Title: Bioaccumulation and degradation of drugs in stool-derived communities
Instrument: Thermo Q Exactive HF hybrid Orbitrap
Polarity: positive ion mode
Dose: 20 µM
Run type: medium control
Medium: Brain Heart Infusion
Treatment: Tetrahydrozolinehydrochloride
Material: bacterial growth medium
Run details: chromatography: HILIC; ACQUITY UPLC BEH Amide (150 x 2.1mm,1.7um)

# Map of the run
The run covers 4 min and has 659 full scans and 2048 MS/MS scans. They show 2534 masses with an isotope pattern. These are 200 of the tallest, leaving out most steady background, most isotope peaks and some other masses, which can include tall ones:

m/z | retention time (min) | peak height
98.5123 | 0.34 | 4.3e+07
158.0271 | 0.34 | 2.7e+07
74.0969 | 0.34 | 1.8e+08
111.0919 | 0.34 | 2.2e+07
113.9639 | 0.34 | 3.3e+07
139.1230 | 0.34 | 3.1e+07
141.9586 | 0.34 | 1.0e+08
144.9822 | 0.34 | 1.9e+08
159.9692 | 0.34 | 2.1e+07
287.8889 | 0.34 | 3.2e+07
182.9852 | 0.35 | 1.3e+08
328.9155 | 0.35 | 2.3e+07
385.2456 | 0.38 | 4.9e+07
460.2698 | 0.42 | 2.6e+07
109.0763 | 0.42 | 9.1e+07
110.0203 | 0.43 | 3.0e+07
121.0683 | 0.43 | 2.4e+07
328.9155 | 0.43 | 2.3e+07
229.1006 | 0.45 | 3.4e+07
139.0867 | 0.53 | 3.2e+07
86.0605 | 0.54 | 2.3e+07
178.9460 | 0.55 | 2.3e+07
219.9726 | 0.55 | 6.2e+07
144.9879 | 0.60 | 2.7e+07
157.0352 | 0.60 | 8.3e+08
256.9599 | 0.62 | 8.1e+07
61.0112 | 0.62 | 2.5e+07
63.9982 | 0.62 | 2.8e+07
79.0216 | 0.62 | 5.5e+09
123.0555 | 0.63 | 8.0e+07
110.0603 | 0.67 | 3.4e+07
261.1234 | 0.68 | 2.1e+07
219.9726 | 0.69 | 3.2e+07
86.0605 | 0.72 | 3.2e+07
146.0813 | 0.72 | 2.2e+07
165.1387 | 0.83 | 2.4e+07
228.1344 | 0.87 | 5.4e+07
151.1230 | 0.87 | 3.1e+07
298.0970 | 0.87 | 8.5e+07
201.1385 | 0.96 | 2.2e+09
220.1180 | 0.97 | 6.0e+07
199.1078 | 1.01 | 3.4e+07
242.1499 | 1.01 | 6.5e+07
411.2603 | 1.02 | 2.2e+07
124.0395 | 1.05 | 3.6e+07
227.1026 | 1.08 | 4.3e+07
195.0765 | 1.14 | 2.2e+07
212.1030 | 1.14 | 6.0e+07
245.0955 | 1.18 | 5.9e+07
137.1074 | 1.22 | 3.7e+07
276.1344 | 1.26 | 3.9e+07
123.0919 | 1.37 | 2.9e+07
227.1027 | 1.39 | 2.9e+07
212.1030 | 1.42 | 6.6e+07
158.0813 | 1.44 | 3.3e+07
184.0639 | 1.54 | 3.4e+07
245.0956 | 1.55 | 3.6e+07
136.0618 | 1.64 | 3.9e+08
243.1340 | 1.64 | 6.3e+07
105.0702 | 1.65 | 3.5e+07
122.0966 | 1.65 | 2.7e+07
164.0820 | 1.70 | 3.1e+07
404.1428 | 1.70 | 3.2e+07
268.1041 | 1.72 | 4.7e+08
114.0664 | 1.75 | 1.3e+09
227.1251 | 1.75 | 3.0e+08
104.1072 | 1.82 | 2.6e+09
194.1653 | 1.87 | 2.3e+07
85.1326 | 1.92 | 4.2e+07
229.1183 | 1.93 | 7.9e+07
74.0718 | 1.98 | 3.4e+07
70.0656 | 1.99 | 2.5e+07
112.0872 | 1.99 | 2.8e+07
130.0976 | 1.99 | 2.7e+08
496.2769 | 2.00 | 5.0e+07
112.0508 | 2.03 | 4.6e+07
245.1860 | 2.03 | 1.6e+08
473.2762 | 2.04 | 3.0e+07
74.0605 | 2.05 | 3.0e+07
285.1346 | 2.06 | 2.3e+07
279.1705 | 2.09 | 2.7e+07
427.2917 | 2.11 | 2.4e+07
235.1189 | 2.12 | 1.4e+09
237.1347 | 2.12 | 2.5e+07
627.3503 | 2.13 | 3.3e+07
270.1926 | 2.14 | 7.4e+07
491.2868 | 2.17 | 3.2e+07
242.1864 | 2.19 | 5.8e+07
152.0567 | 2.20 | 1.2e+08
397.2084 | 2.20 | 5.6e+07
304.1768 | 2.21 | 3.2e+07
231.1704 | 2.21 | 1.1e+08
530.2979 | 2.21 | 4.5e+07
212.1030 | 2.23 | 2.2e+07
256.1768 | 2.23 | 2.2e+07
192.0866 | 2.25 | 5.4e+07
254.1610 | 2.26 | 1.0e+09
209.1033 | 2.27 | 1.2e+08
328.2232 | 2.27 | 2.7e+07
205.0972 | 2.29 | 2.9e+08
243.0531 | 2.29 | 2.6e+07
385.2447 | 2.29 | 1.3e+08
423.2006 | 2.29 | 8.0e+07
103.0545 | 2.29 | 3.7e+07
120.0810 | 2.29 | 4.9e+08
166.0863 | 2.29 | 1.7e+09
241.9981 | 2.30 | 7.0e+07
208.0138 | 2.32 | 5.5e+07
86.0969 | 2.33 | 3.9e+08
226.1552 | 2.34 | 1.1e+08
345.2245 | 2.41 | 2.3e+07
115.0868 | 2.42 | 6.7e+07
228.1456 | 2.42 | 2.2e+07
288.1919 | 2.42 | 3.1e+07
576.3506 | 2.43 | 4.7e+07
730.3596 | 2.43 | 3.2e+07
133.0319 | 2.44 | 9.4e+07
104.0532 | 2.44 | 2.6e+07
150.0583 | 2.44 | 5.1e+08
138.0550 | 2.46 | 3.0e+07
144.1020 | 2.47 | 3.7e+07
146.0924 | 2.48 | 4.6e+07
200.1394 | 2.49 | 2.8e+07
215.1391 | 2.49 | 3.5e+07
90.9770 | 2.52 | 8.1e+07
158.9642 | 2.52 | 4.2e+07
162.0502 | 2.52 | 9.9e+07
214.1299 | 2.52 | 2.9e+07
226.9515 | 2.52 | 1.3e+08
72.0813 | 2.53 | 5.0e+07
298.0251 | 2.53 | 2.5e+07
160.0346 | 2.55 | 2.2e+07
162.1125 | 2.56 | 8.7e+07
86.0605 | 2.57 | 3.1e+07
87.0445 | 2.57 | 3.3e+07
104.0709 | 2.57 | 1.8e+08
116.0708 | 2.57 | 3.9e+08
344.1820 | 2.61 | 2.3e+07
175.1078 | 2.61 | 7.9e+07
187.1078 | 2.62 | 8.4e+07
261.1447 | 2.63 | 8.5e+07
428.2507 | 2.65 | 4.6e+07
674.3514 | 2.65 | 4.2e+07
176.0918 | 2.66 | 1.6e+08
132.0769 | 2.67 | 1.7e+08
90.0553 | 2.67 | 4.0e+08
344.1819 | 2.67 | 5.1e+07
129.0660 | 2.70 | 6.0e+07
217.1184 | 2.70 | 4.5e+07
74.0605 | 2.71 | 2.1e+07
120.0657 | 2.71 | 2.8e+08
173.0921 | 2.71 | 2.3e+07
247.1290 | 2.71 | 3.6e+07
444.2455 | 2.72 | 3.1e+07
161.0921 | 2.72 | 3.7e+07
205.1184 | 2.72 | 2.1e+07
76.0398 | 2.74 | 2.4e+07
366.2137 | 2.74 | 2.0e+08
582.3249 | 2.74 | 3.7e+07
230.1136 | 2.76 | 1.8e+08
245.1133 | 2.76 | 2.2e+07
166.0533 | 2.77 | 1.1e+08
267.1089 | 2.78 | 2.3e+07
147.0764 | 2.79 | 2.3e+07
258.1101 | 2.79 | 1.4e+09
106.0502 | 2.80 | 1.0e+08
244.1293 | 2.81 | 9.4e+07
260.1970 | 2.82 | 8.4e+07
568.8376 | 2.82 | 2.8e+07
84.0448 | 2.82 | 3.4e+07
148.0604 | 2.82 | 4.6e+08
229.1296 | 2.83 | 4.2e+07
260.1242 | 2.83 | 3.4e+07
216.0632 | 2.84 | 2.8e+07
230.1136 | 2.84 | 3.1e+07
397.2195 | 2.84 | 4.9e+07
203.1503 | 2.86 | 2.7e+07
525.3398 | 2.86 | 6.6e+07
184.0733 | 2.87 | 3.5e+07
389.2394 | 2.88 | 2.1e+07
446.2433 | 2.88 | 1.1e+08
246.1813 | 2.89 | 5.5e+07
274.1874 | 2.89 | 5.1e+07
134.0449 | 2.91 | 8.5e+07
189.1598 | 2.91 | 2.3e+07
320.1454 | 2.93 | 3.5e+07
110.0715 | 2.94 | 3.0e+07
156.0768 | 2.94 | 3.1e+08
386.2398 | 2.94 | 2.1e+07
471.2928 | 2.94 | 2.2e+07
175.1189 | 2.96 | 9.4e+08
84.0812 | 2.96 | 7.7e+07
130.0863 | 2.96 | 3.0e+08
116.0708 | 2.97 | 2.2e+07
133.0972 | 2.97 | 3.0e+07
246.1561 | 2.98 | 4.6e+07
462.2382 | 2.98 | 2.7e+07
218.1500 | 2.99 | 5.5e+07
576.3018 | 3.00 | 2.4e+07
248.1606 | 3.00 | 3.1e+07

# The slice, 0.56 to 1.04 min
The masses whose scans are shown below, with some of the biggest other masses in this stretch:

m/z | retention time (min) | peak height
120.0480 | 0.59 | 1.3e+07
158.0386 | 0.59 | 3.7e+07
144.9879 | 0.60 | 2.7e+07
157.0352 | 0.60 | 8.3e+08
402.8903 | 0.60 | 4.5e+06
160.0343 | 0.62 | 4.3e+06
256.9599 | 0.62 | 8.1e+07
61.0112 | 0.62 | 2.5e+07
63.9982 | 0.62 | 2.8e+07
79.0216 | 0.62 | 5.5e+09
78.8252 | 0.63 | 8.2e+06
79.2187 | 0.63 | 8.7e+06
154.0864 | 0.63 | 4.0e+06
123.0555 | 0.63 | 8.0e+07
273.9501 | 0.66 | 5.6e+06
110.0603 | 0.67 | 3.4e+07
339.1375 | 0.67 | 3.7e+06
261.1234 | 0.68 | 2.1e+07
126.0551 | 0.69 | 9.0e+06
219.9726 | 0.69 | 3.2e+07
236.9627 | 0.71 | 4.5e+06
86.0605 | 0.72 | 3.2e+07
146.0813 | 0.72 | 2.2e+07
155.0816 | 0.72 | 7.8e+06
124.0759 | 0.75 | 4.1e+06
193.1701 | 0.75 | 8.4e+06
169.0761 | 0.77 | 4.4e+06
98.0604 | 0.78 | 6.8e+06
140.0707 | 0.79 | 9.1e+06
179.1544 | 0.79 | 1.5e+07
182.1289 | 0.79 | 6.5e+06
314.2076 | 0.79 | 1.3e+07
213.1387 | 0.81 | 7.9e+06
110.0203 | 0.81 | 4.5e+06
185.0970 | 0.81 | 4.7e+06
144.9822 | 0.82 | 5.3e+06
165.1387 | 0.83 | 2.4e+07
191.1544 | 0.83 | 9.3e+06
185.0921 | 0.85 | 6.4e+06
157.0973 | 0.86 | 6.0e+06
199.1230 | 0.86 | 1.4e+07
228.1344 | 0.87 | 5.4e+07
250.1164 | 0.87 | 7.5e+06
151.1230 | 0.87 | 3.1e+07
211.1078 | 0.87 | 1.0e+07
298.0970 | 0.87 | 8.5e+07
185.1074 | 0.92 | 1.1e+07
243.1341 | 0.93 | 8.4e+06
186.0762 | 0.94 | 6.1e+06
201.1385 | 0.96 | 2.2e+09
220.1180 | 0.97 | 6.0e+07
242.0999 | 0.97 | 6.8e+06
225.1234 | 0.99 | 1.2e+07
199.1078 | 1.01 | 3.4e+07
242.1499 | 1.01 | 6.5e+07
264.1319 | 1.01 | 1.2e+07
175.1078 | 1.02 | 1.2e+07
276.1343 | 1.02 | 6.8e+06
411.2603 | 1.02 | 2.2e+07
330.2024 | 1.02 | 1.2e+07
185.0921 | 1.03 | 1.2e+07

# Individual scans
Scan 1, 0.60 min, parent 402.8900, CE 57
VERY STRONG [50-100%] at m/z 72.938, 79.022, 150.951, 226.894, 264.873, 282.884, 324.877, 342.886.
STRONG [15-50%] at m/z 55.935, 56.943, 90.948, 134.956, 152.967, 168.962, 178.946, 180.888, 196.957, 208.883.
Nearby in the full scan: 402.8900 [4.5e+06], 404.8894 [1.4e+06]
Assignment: Likely inorganic or metal-containing ion.

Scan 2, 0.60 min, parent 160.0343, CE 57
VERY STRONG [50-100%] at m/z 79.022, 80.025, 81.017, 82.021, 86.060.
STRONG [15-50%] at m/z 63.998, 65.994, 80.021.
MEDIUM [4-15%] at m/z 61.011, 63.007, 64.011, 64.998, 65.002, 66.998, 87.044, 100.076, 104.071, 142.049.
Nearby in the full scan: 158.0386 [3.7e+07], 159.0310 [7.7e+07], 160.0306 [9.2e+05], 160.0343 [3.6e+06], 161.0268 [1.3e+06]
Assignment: Not annotated.

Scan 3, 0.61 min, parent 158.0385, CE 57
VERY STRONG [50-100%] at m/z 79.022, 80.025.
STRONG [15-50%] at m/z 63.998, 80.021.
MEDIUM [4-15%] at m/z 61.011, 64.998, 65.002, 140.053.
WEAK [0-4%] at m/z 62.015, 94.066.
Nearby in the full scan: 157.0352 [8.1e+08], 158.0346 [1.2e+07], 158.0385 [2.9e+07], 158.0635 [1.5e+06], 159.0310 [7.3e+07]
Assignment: Ion formula C4H13O2S2+; adduct and structure open. The selected precursor is its M+1 isotope peak.

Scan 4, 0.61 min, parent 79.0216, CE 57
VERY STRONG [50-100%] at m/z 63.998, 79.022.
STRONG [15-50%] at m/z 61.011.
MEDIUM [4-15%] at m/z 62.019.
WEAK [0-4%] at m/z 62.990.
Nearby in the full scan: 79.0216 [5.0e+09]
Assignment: Best structure, with high confidence: Dimethyl sulfoxide, C[S+](C)[O-] (C2H6OS, [M+H]+).
Ranked candidates for C2H6OS [M+H]+:
- Dimethyl sulfoxide, C[S+](C)[O-] (0.90)
- not listed (0.10)
Peak formulas, by exact mass:
- m/z 61.011 C2H5S+ (H2O lost)
- m/z 79.022 precursor

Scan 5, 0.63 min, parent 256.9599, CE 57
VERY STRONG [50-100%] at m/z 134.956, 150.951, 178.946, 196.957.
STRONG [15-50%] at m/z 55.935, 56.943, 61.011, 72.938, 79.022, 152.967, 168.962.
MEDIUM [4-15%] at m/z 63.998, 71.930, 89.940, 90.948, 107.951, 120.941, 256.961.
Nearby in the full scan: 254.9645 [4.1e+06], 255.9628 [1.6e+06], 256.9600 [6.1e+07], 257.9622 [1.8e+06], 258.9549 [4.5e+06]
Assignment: Likely inorganic or metal-containing ion.

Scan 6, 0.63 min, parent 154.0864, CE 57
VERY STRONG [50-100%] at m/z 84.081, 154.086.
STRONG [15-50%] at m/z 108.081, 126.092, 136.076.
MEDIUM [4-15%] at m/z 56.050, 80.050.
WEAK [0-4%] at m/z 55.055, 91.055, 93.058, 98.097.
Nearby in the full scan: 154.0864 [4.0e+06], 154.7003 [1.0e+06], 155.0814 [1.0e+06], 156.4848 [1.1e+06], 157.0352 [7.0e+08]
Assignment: C8H12NO2+; most likely C8H11NO2 as [M+H]+. No structure assigned.
Peak formulas, by exact mass:
- m/z 56.050 C3H6N+ (C5H6O2 lost)
- m/z 80.050 C5H6N+ (C3H6O2 lost)
- m/z 84.081 C5H10N+ (C3H2O2 lost)
- m/z 108.081 C7H10N+ (CH2O2 lost)
- m/z 126.092 C7H12NO+ (CO lost)
- m/z 136.076 C8H10NO+ (H2O lost)
- m/z 154.086 precursor

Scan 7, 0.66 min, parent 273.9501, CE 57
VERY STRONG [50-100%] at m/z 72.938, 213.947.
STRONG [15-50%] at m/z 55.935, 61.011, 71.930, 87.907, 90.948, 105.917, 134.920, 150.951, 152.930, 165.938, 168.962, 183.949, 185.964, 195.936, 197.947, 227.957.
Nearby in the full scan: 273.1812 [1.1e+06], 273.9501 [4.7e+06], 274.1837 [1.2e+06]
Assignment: Likely inorganic or metal-containing ion.

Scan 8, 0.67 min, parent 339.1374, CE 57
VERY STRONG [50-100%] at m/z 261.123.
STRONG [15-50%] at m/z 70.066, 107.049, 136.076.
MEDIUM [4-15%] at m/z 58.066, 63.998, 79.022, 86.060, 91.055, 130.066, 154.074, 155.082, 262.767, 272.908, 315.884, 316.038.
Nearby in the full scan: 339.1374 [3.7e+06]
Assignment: Ion formula probably C16H23N2O4S+.
Peak formulas, by exact mass:
- m/z 58.066 C3H8N+
- m/z 70.066 C4H8N+
- m/z 79.022 C2H7OS+
- m/z 86.060 C4H8NO+
- m/z 91.055 C7H7+
- m/z 107.049 C7H7O+
- m/z 130.066 C9H8N+
- m/z 136.076 C8H10NO+
- m/z 155.082 C7H11N2O2+ (C9H12O2S lost)
- m/z 261.123 C14H17N2O3+ (C2H6OS lost)

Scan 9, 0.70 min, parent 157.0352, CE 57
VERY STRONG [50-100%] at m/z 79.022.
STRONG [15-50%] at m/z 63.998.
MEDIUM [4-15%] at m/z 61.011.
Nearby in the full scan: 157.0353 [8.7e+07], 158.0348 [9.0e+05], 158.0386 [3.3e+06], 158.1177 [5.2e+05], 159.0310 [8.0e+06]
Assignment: Comes out with scan 4, and together they fit one molecule, C2H6OS, as [M+H]+ there and [2M+H]+ here. The ion is then C4H13O2S2+.
Peak formulas, by exact mass:
- m/z 61.011 C2H5S+
- m/z 79.022 C2H7OS+ (C2H6OS lost)

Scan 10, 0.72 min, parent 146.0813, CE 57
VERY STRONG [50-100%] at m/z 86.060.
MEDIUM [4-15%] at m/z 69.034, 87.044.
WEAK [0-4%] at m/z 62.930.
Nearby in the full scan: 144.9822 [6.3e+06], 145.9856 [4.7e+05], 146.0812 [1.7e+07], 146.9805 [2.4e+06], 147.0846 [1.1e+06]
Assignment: Likely 4-acetamidobutanoate, CC(=O)NCCCC(=O)O (C6H11NO3, [M+H]+).
Ranked candidates for C6H11NO3 [M+H]+:
- 4-acetamidobutanoate, CC(=O)NCCCC(=O)O (0.76)
- not listed (0.24)
Peak formulas, by exact mass:
- m/z 69.034 C4H5O+ (C2H7NO2 lost)
- m/z 86.060 C4H8NO+ (piece *CCNC(C)=O)
- m/z 87.044 C4H7O2+ (piece *CCCC(=O)O)

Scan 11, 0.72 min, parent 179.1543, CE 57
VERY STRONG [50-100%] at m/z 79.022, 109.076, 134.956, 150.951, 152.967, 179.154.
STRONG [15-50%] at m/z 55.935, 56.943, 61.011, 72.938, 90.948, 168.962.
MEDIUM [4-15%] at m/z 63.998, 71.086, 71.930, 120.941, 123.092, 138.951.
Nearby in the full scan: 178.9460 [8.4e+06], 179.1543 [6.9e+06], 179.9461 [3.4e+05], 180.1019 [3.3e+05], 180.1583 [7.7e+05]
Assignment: Ion formula probably C11H19N2+. Much of the strong signal is not assigned to this ion. The spectrum may be mixed.

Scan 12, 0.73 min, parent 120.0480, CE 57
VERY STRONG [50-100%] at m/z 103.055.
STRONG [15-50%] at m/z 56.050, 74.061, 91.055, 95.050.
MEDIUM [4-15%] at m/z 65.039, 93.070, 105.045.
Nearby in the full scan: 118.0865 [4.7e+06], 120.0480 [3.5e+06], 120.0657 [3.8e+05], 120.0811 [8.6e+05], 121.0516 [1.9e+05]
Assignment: Ion formula C4H10NOS+; adduct and structure open. Another ion of the same compound would help confirm this.

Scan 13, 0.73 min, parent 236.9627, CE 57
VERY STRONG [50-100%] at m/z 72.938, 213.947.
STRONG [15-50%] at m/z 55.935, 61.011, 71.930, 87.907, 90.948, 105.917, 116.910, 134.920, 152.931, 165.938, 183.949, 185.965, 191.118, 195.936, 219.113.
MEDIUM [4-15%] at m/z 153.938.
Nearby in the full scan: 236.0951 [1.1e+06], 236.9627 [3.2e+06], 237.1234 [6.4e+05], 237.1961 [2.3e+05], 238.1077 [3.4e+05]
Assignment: Likely inorganic or metal-containing ion.

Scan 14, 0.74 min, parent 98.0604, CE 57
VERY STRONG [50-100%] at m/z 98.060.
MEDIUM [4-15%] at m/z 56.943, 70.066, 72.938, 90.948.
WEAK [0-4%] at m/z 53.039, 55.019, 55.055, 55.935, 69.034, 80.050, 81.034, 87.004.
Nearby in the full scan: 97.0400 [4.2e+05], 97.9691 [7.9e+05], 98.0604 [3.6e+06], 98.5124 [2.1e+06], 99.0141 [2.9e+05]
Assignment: Ion formula C5H8NO+; adduct and structure open. May be an in-source fragment.

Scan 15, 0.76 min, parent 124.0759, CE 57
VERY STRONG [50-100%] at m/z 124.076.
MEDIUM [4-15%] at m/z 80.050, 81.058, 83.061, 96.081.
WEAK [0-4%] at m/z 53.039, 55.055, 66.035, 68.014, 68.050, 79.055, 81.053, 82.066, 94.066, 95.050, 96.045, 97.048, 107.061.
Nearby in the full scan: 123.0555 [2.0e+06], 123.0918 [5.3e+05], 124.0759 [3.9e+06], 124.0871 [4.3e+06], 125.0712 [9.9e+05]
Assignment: C7H10NO+; most likely C7H9NO as [M+H]+. No structure assigned. Class: Pyridines and derivatives. The spectrum may be mixed.
Peak formulas, by exact mass:
- m/z 53.039 C4H5+ (C3H5NO lost)
- m/z 55.055 C4H7+ (C3H3NO lost)
- m/z 66.035 C4H4N+ (C3H6O lost)
- m/z 68.014 C3H2NO+ (C4H8 lost)
- m/z 68.050 C4H6N+ (C3H4O lost)
- m/z 79.055 C6H7+ (CH3NO lost)
- m/z 80.050 C5H6N+ (C2H4O lost)
- m/z 82.066 C5H8N+ (C2H2O lost)
- m/z 94.066 C6H8N+ (CH2O lost)
- m/z 95.050 C6H7O+ (CH3N lost)
- m/z 96.045 C5H6NO+ (C2H4 lost)
- m/z 96.081 C6H10N+ (CO lost)
- m/z 124.076 precursor

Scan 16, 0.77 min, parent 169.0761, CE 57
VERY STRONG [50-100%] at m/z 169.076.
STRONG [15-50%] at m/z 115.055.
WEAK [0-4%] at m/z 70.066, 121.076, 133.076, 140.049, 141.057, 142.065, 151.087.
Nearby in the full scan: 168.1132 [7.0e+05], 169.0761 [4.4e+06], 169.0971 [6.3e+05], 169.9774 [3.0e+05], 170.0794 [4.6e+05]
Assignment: Tentatively Norharman, c1ccc2c(c1)[nH]c1cnccc12 or a related isomer (C11H8N2, [M+H]+). Class: Indoles and derivatives.
Ranked candidates for C11H8N2 [M+H]+:
- Norharman, c1ccc2c(c1)[nH]c1cnccc12 (0.38)
- 5-Carboline, c1ccc2c(c1)[nH]c1ccncc12 (0.04)
- not listed (0.58)
Peak formulas, by exact mass:
- m/z 115.055 C9H7+ (C2H2N2 lost)
- m/z 142.065 C10H8N+ (HCN lost)
- m/z 169.076 precursor

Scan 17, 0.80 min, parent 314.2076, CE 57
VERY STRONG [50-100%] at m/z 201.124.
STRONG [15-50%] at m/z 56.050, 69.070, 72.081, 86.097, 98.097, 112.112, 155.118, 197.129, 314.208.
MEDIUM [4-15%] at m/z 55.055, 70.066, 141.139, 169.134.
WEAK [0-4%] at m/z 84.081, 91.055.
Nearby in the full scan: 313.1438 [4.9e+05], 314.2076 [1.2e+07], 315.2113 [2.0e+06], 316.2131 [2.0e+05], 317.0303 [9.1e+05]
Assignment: C15H28N3O4+; most likely C15H27N3O4 as [M+H]+. No structure assigned. Class: Carboxylic acids and derivatives.
Peak formulas, by exact mass:
- m/z 55.055 C4H7+
- m/z 56.050 C3H6N+
- m/z 69.070 C5H9+
- m/z 70.066 C4H8N+
- m/z 72.081 C4H10N+
- m/z 86.097 C5H12N+
- m/z 98.097 C6H12N+
- m/z 112.112 C7H14N+
- m/z 141.139 C8H17N2+ (C7H11NO4 lost)
- m/z 155.118 C8H15N2O+ (C7H13NO3 lost)
- m/z 169.134 C9H17N2O+ (C6H11NO3 lost)
- m/z 197.129 C10H17N2O2+ (C5H11NO2 lost)
- m/z 201.124 C9H17N2O3+ (C6H11NO lost)
- m/z 314.208 precursor

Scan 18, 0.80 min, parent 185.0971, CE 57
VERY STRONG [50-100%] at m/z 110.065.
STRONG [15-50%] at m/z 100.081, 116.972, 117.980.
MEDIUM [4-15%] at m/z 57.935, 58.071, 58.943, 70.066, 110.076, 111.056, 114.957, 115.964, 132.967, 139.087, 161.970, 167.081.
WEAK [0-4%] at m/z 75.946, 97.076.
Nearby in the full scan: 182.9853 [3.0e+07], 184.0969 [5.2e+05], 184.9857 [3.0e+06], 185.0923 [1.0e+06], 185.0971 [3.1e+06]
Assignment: Losses from the precursor: C2H5NO2 to 110.065. The spectrum may be mixed.

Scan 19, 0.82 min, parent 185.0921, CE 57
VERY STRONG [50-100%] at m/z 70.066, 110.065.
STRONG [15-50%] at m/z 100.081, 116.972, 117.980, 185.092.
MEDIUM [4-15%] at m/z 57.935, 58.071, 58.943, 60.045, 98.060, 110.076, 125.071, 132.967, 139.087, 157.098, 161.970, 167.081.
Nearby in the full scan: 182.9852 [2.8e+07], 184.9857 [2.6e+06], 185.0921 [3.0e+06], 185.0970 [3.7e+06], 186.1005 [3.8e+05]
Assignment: C8H13N2O3+; most likely C8H12N2O3 as [M+H]+. No structure assigned. Much of the strong signal is not assigned to this ion. The spectrum may be mixed.

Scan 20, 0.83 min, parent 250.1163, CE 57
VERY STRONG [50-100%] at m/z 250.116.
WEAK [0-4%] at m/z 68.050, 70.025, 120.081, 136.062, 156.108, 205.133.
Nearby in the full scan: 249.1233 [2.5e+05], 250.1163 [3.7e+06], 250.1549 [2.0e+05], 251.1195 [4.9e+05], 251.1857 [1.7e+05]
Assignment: Ion formula C10H17N3NaO3+; adduct and structure open. Another ion of the same compound would help confirm this.

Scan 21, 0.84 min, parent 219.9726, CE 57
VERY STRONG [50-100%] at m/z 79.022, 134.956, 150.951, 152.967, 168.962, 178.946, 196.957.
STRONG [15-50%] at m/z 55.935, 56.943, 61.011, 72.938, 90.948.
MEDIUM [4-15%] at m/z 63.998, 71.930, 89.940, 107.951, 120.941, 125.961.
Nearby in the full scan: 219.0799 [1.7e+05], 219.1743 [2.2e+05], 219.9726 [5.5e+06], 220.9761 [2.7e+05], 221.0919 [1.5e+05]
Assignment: Likely inorganic or metal-containing ion.

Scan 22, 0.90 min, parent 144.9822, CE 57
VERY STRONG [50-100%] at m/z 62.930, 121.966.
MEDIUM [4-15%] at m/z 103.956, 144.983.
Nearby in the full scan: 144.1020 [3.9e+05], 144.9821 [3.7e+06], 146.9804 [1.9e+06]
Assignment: Likely inorganic or metal-containing ion.

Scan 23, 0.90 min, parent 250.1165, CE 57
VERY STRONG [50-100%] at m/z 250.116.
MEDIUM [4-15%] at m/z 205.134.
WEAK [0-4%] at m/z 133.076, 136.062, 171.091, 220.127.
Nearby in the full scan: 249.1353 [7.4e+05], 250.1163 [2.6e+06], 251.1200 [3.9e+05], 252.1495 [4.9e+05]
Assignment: Ion formula C10H17N3NaO3+; adduct and structure open. Another ion of the same compound would help confirm this.

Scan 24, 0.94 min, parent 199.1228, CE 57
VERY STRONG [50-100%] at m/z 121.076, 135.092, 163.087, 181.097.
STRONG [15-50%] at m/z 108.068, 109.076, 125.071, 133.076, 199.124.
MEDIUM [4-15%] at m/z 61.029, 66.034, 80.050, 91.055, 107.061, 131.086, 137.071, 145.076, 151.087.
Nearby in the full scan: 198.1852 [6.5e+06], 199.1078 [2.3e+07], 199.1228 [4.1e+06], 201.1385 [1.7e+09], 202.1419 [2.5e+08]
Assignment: Ion formula C13H15N2+; adduct and structure open. This scan alone may not settle the call. The spectrum may be mixed.
Ranked candidates:
- 1-[(3-methylphenyl)methyl]pyridin-1-ium-2-amine, Cc1cccc(C[n+]2ccccc2N)c1 as [M]+ (0.31)
- Cc1ccccc1C[n+]1ccccc1N as [M]+ (in silico) (0.05)
- 1-[(3-methylphenyl)methyl]pyridin-4-imine, Cc1cccc(Cn2ccc(=N)cc2)c1 as [M]+ (0.03)
- not listed (0.61)
Peak formulas, by exact mass:
- m/z 66.034 C4H4N+ (C9H11N lost)
- m/z 80.050 C5H6N+ (C8H9N lost)
- m/z 91.055 C7H7+ (C6H8N2 lost)
- m/z 107.061 C6H7N2+ (C7H8 lost)
- m/z 108.068 C6H8N2+•
- m/z 109.076 C6H9N2+ (C7H6 lost)
- m/z 121.076 C7H9N2+ (C6H6 lost)
- m/z 131.086 C10H11+ (C3H4N2 lost)
- m/z 133.076 C8H9N2+ (C5H6 lost)
- m/z 135.092 C8H11N2+ (C5H4 lost)
- m/z 145.076 C9H9N2+ (C4H6 lost)
- m/z 199.124 precursor

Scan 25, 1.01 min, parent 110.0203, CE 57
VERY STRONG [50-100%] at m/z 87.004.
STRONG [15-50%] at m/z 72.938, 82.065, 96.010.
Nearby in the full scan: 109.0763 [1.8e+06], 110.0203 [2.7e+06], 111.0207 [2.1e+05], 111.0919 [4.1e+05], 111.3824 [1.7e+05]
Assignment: Likely inorganic or metal-containing ion. This scan alone may not settle the call.

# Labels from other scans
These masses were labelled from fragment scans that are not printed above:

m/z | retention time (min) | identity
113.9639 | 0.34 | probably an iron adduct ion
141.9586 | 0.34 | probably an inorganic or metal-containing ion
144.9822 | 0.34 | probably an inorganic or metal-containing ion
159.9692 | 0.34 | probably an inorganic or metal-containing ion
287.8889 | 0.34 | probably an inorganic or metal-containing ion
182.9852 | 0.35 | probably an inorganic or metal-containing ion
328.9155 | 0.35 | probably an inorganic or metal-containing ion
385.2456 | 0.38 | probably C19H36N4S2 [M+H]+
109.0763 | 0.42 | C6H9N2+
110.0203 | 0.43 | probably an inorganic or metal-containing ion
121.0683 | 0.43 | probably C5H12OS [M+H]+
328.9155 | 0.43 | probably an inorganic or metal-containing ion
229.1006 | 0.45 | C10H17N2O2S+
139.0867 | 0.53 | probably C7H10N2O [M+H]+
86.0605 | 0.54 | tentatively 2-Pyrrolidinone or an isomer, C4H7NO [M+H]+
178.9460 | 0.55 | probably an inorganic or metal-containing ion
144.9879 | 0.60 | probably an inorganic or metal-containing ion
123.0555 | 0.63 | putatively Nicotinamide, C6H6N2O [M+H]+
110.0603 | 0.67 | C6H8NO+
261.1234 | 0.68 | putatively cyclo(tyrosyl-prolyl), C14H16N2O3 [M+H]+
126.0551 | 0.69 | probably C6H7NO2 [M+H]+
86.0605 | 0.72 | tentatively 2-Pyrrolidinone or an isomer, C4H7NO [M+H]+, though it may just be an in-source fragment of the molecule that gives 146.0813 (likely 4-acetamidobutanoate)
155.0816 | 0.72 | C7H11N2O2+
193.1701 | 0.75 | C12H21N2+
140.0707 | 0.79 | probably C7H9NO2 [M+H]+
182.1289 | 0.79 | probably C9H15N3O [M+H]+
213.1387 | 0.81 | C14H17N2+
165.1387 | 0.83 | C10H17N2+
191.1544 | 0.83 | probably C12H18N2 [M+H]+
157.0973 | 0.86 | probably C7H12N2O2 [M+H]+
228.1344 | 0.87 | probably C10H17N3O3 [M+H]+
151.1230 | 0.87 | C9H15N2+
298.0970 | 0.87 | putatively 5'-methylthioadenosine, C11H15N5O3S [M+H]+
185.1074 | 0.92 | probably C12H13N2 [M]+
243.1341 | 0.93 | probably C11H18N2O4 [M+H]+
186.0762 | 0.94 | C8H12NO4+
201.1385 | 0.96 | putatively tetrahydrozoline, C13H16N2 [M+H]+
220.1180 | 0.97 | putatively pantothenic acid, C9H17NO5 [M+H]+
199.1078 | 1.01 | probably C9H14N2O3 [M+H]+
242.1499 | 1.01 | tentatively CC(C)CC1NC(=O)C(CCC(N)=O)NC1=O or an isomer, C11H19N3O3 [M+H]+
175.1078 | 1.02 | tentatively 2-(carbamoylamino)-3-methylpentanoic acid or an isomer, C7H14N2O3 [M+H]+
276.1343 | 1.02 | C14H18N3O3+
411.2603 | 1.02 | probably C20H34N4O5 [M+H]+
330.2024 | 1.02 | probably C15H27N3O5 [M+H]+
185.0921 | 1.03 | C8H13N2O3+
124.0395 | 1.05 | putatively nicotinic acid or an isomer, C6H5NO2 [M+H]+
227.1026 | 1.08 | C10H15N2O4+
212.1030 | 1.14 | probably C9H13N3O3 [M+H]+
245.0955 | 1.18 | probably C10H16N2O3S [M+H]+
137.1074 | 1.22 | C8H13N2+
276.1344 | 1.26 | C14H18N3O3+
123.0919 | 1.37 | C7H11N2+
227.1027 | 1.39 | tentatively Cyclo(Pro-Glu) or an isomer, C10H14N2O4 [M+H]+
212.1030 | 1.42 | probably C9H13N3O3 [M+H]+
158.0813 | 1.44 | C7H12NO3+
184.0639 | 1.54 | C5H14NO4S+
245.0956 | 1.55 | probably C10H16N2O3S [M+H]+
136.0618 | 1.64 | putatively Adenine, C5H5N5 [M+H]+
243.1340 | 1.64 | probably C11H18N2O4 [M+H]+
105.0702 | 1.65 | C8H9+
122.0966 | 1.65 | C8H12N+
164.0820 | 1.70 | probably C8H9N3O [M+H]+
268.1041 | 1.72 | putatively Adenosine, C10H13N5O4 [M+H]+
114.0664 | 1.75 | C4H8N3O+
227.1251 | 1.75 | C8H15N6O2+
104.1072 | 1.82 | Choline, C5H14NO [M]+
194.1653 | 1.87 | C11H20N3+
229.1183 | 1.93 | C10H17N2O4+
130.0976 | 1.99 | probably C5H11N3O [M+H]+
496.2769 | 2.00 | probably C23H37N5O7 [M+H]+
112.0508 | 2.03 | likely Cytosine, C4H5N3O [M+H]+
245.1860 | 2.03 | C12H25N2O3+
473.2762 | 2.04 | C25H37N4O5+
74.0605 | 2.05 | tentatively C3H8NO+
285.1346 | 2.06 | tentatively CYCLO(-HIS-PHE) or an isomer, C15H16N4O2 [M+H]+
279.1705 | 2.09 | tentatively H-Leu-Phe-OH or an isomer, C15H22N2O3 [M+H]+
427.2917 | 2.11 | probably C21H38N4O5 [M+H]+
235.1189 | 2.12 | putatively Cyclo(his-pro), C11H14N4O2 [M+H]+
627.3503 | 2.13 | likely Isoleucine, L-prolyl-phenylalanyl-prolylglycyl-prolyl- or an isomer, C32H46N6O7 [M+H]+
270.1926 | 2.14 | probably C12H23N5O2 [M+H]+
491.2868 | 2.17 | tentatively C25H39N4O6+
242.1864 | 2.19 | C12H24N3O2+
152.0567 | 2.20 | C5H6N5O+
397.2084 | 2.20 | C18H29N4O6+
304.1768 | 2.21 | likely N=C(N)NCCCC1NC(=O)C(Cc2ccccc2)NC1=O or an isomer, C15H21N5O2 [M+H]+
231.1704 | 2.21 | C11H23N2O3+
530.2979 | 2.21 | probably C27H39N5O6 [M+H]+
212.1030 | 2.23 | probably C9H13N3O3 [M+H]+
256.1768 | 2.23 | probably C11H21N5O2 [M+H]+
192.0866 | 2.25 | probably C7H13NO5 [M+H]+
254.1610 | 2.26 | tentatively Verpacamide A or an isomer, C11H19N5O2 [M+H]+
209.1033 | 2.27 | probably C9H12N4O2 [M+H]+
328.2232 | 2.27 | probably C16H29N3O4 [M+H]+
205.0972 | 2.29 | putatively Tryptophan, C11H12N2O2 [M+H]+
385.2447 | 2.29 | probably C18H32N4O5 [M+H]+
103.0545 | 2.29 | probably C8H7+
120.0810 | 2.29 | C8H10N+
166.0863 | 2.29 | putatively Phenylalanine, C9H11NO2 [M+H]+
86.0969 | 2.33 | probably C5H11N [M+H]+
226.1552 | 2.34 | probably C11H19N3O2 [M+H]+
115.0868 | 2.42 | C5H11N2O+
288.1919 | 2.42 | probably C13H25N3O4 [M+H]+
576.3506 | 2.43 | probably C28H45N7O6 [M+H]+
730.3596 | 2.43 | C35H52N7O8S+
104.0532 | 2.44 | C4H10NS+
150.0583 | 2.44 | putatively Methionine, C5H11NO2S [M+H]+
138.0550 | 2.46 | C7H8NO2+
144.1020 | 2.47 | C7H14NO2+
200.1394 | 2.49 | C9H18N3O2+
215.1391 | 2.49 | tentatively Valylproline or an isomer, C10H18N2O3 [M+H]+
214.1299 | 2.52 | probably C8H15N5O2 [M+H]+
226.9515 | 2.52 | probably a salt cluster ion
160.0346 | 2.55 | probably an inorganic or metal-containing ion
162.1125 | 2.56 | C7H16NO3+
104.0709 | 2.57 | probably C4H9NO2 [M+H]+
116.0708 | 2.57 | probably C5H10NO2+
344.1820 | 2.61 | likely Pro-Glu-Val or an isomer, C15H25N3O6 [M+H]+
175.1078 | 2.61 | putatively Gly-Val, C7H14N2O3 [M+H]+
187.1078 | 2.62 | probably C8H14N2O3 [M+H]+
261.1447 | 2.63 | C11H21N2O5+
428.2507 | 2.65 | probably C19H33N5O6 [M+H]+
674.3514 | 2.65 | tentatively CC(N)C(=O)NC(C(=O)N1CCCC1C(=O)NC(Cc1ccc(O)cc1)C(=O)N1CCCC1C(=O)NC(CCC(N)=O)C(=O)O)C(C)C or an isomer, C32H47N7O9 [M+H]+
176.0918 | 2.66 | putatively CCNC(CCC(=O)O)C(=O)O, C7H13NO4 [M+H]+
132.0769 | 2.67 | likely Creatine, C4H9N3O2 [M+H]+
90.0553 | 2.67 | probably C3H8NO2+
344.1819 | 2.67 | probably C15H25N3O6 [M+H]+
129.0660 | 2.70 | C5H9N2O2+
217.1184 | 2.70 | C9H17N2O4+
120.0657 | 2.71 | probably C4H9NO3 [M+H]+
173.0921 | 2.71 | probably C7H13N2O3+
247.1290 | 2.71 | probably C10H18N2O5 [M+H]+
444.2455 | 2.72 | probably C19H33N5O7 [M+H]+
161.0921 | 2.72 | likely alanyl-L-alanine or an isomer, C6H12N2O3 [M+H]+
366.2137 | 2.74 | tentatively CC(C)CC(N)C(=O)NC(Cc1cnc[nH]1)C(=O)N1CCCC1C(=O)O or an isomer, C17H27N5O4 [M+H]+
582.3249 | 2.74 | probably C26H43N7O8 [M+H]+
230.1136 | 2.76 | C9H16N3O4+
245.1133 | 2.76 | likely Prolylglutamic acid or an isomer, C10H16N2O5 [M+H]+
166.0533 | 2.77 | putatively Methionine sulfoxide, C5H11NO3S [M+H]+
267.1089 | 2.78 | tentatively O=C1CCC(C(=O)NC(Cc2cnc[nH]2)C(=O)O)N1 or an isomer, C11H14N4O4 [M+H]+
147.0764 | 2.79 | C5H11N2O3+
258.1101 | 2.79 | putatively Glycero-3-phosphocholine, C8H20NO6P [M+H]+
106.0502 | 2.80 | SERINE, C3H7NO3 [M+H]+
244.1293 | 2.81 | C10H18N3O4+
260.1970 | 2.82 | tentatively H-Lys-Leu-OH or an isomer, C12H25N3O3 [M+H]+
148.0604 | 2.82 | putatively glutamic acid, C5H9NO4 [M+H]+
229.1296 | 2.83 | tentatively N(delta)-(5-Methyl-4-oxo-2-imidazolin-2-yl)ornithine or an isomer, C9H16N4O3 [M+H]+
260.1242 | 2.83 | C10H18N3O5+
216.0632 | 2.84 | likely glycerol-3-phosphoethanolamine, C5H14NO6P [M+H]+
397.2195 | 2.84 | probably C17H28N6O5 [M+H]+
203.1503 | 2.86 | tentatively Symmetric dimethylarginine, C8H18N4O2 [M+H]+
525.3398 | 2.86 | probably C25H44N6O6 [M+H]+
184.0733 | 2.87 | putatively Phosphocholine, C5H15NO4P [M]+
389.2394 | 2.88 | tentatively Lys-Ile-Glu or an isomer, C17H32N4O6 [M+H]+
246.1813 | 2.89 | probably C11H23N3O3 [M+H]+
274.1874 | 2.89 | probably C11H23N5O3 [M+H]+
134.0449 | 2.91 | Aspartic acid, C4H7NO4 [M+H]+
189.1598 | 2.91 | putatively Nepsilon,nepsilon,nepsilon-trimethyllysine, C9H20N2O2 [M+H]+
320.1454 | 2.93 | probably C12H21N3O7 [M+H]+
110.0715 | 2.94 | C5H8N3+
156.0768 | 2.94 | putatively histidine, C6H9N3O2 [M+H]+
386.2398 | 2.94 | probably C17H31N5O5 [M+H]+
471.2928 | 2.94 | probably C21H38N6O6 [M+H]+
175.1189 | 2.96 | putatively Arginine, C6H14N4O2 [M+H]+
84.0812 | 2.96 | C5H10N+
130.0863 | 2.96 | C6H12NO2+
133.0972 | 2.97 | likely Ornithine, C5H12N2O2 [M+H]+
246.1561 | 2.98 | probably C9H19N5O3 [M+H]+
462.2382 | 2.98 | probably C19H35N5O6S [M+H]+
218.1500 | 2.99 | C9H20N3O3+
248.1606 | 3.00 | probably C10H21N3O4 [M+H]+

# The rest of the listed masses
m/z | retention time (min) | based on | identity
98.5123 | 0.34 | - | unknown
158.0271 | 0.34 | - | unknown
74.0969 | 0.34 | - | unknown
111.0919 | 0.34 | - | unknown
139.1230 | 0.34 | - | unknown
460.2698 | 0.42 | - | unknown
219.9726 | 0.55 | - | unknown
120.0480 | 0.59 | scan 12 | probably C4H10NOS+
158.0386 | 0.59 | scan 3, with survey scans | probably an isotope peak of 157.0352
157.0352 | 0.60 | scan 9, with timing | probably [2M+H]+ of the molecule that gives 79.0216 (Dimethyl sulfoxide), usually a lab contaminant
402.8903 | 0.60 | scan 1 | probably an inorganic or metal-containing ion
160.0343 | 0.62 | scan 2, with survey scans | probably an isotope peak of 157.0352
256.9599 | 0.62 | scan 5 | probably an inorganic or metal-containing ion
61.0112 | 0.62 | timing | probably [M+H-H2O]+ of the molecule that gives 79.0216 (Dimethyl sulfoxide), usually a lab contaminant
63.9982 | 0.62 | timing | probably an in-source fragment of the molecule that gives 79.0216 (Dimethyl sulfoxide), usually a lab contaminant
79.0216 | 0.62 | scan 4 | Dimethyl sulfoxide, C2H6OS [M+H]+, usually a lab contaminant
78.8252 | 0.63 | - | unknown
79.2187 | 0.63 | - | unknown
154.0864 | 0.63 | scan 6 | probably C8H11NO2 [M+H]+
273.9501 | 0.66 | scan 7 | probably an inorganic or metal-containing ion
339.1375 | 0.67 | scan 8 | tentatively C16H23N2O4S+
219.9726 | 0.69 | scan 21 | probably an inorganic or metal-containing ion
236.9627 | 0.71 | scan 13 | probably an inorganic or metal-containing ion
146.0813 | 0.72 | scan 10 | likely 4-acetamidobutanoate, C6H11NO3 [M+H]+
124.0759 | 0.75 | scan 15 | probably C7H9NO [M+H]+ (the spectrum may be mixed)
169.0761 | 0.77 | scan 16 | tentatively Norharman or an isomer, C11H8N2 [M+H]+
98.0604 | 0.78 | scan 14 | probably C5H8NO+
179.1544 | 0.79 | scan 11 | tentatively C11H19N2+ (the spectrum may be mixed)
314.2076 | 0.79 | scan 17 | probably C15H27N3O4 [M+H]+
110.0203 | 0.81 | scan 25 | probably an inorganic or metal-containing ion
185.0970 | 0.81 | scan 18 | unknown
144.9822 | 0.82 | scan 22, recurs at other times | probably an inorganic or metal-containing ion (perhaps background, or a peak's tail)
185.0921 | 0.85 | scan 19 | probably C8H12N2O3 [M+H]+ (the spectrum may be mixed)
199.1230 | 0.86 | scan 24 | probably C13H15N2+ (the spectrum may be mixed)
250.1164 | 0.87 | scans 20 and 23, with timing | probably [M+Na]+ of the molecule that gives 228.1344 (C10H17N3O3)
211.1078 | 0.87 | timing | probably [M+H-NH3]+ of the molecule that gives 228.1344 (C10H17N3O3)
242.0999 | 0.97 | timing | probably [M+Na]+ of the molecule that gives 220.1180 (putatively pantothenic acid)
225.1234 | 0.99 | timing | probably [M+H-NH3]+ of the molecule that gives 242.1499 (tentatively CC(C)CC1NC(=O)C(CCC(N)=O)NC1=O or an isomer)
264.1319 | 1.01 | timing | probably [M+Na]+ of the molecule that gives 242.1499 (tentatively CC(C)CC1NC(=O)C(CCC(N)=O)NC1=O or an isomer)
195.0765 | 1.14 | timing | probably [M+H-NH3]+ of the molecule that gives 212.1030 (C9H13N3O3)
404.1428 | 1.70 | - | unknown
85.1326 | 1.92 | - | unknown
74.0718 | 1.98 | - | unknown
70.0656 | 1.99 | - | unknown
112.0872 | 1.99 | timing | probably [M+H-H2O]+ of the molecule that gives 130.0976 (C5H11N3O)
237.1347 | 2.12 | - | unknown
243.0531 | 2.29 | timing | probably [M+K]+ of the molecule that gives 205.0972 (putatively Tryptophan)
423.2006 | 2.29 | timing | probably [M+K]+ of the molecule that gives 385.2447 (C18H32N4O5)
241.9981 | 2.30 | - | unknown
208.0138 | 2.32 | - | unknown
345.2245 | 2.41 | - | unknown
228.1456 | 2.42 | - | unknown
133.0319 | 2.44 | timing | probably [M+H-NH3]+ of the molecule that gives 150.0583 (putatively Methionine)
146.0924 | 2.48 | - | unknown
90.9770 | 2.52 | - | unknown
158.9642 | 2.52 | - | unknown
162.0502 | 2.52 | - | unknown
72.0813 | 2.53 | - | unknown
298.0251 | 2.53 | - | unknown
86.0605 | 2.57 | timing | probably [M+H-H2O]+ of the molecule that gives 104.0709 (C4H9NO2)
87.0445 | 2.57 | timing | probably [M+H-NH3]+ of the molecule that gives 104.0709 (C4H9NO2)
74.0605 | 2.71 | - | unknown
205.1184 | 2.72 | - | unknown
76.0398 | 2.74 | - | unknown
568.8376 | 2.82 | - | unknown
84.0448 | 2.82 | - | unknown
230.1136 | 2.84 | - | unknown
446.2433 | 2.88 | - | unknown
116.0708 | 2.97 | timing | probably [M+H-NH3]+ of the molecule that gives 133.0972 (likely Ornithine)
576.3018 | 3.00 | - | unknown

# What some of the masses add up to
- At 0.62 min, 4 masses probably come from one molecule, Dimethyl sulfoxide (C2H6OS), usually a lab contaminant: 79.0216 [M+H]+, 61.0112 [M+H-H2O]+, 157.0352 [2M+H]+ and 63.9982 fragment.
- At 0.87 min, 3 masses probably come from one molecule, C10H17N3O3: 228.1344 [M+H]+, 250.1164 [M+Na]+ and 211.1078 [M+H-NH3]+.
- At 0.97 min, 2 masses probably come from one molecule, putatively pantothenic acid (C9H17NO5): 220.1180 [M+H]+ and 242.0999 [M+Na]+.
- At 1.01 min, 3 masses probably come from one molecule, tentatively CC(C)CC1NC(=O)C(CCC(N)=O)NC1=O or an isomer (C11H19N3O3): 242.1499 [M+H]+, 264.1319 [M+Na]+ and 225.1234 [M+H-NH3]+.
- At 1.14 min, 2 masses probably come from one molecule, C9H13N3O3: 212.1030 [M+H]+ and 195.0765 [M+H-NH3]+.
- At 1.99 min, 2 masses probably come from one molecule, C5H11N3O: 130.0976 [M+H]+ and 112.0872 [M+H-H2O]+.
- At 2.29 min, 2 masses probably come from one molecule, putatively Tryptophan (C11H12N2O2): 205.0972 [M+H]+ and 243.0531 [M+K]+.
- At 2.29 min, 2 masses probably come from one molecule, C18H32N4O5: 385.2447 [M+H]+ and 423.2006 [M+K]+.
- At 2.44 min, 2 masses probably come from one molecule, putatively Methionine (C5H11NO2S): 150.0583 [M+H]+ and 133.0319 [M+H-NH3]+.
- At 2.57 min, 3 masses probably come from one molecule, C4H9NO2: 104.0709 [M+H]+, 86.0605 [M+H-H2O]+ and 87.0445 [M+H-NH3]+.
- At 2.97 min, 2 masses probably come from one molecule, likely Ornithine (C5H12N2O2): 133.0972 [M+H]+ and 116.0708 [M+H-NH3]+.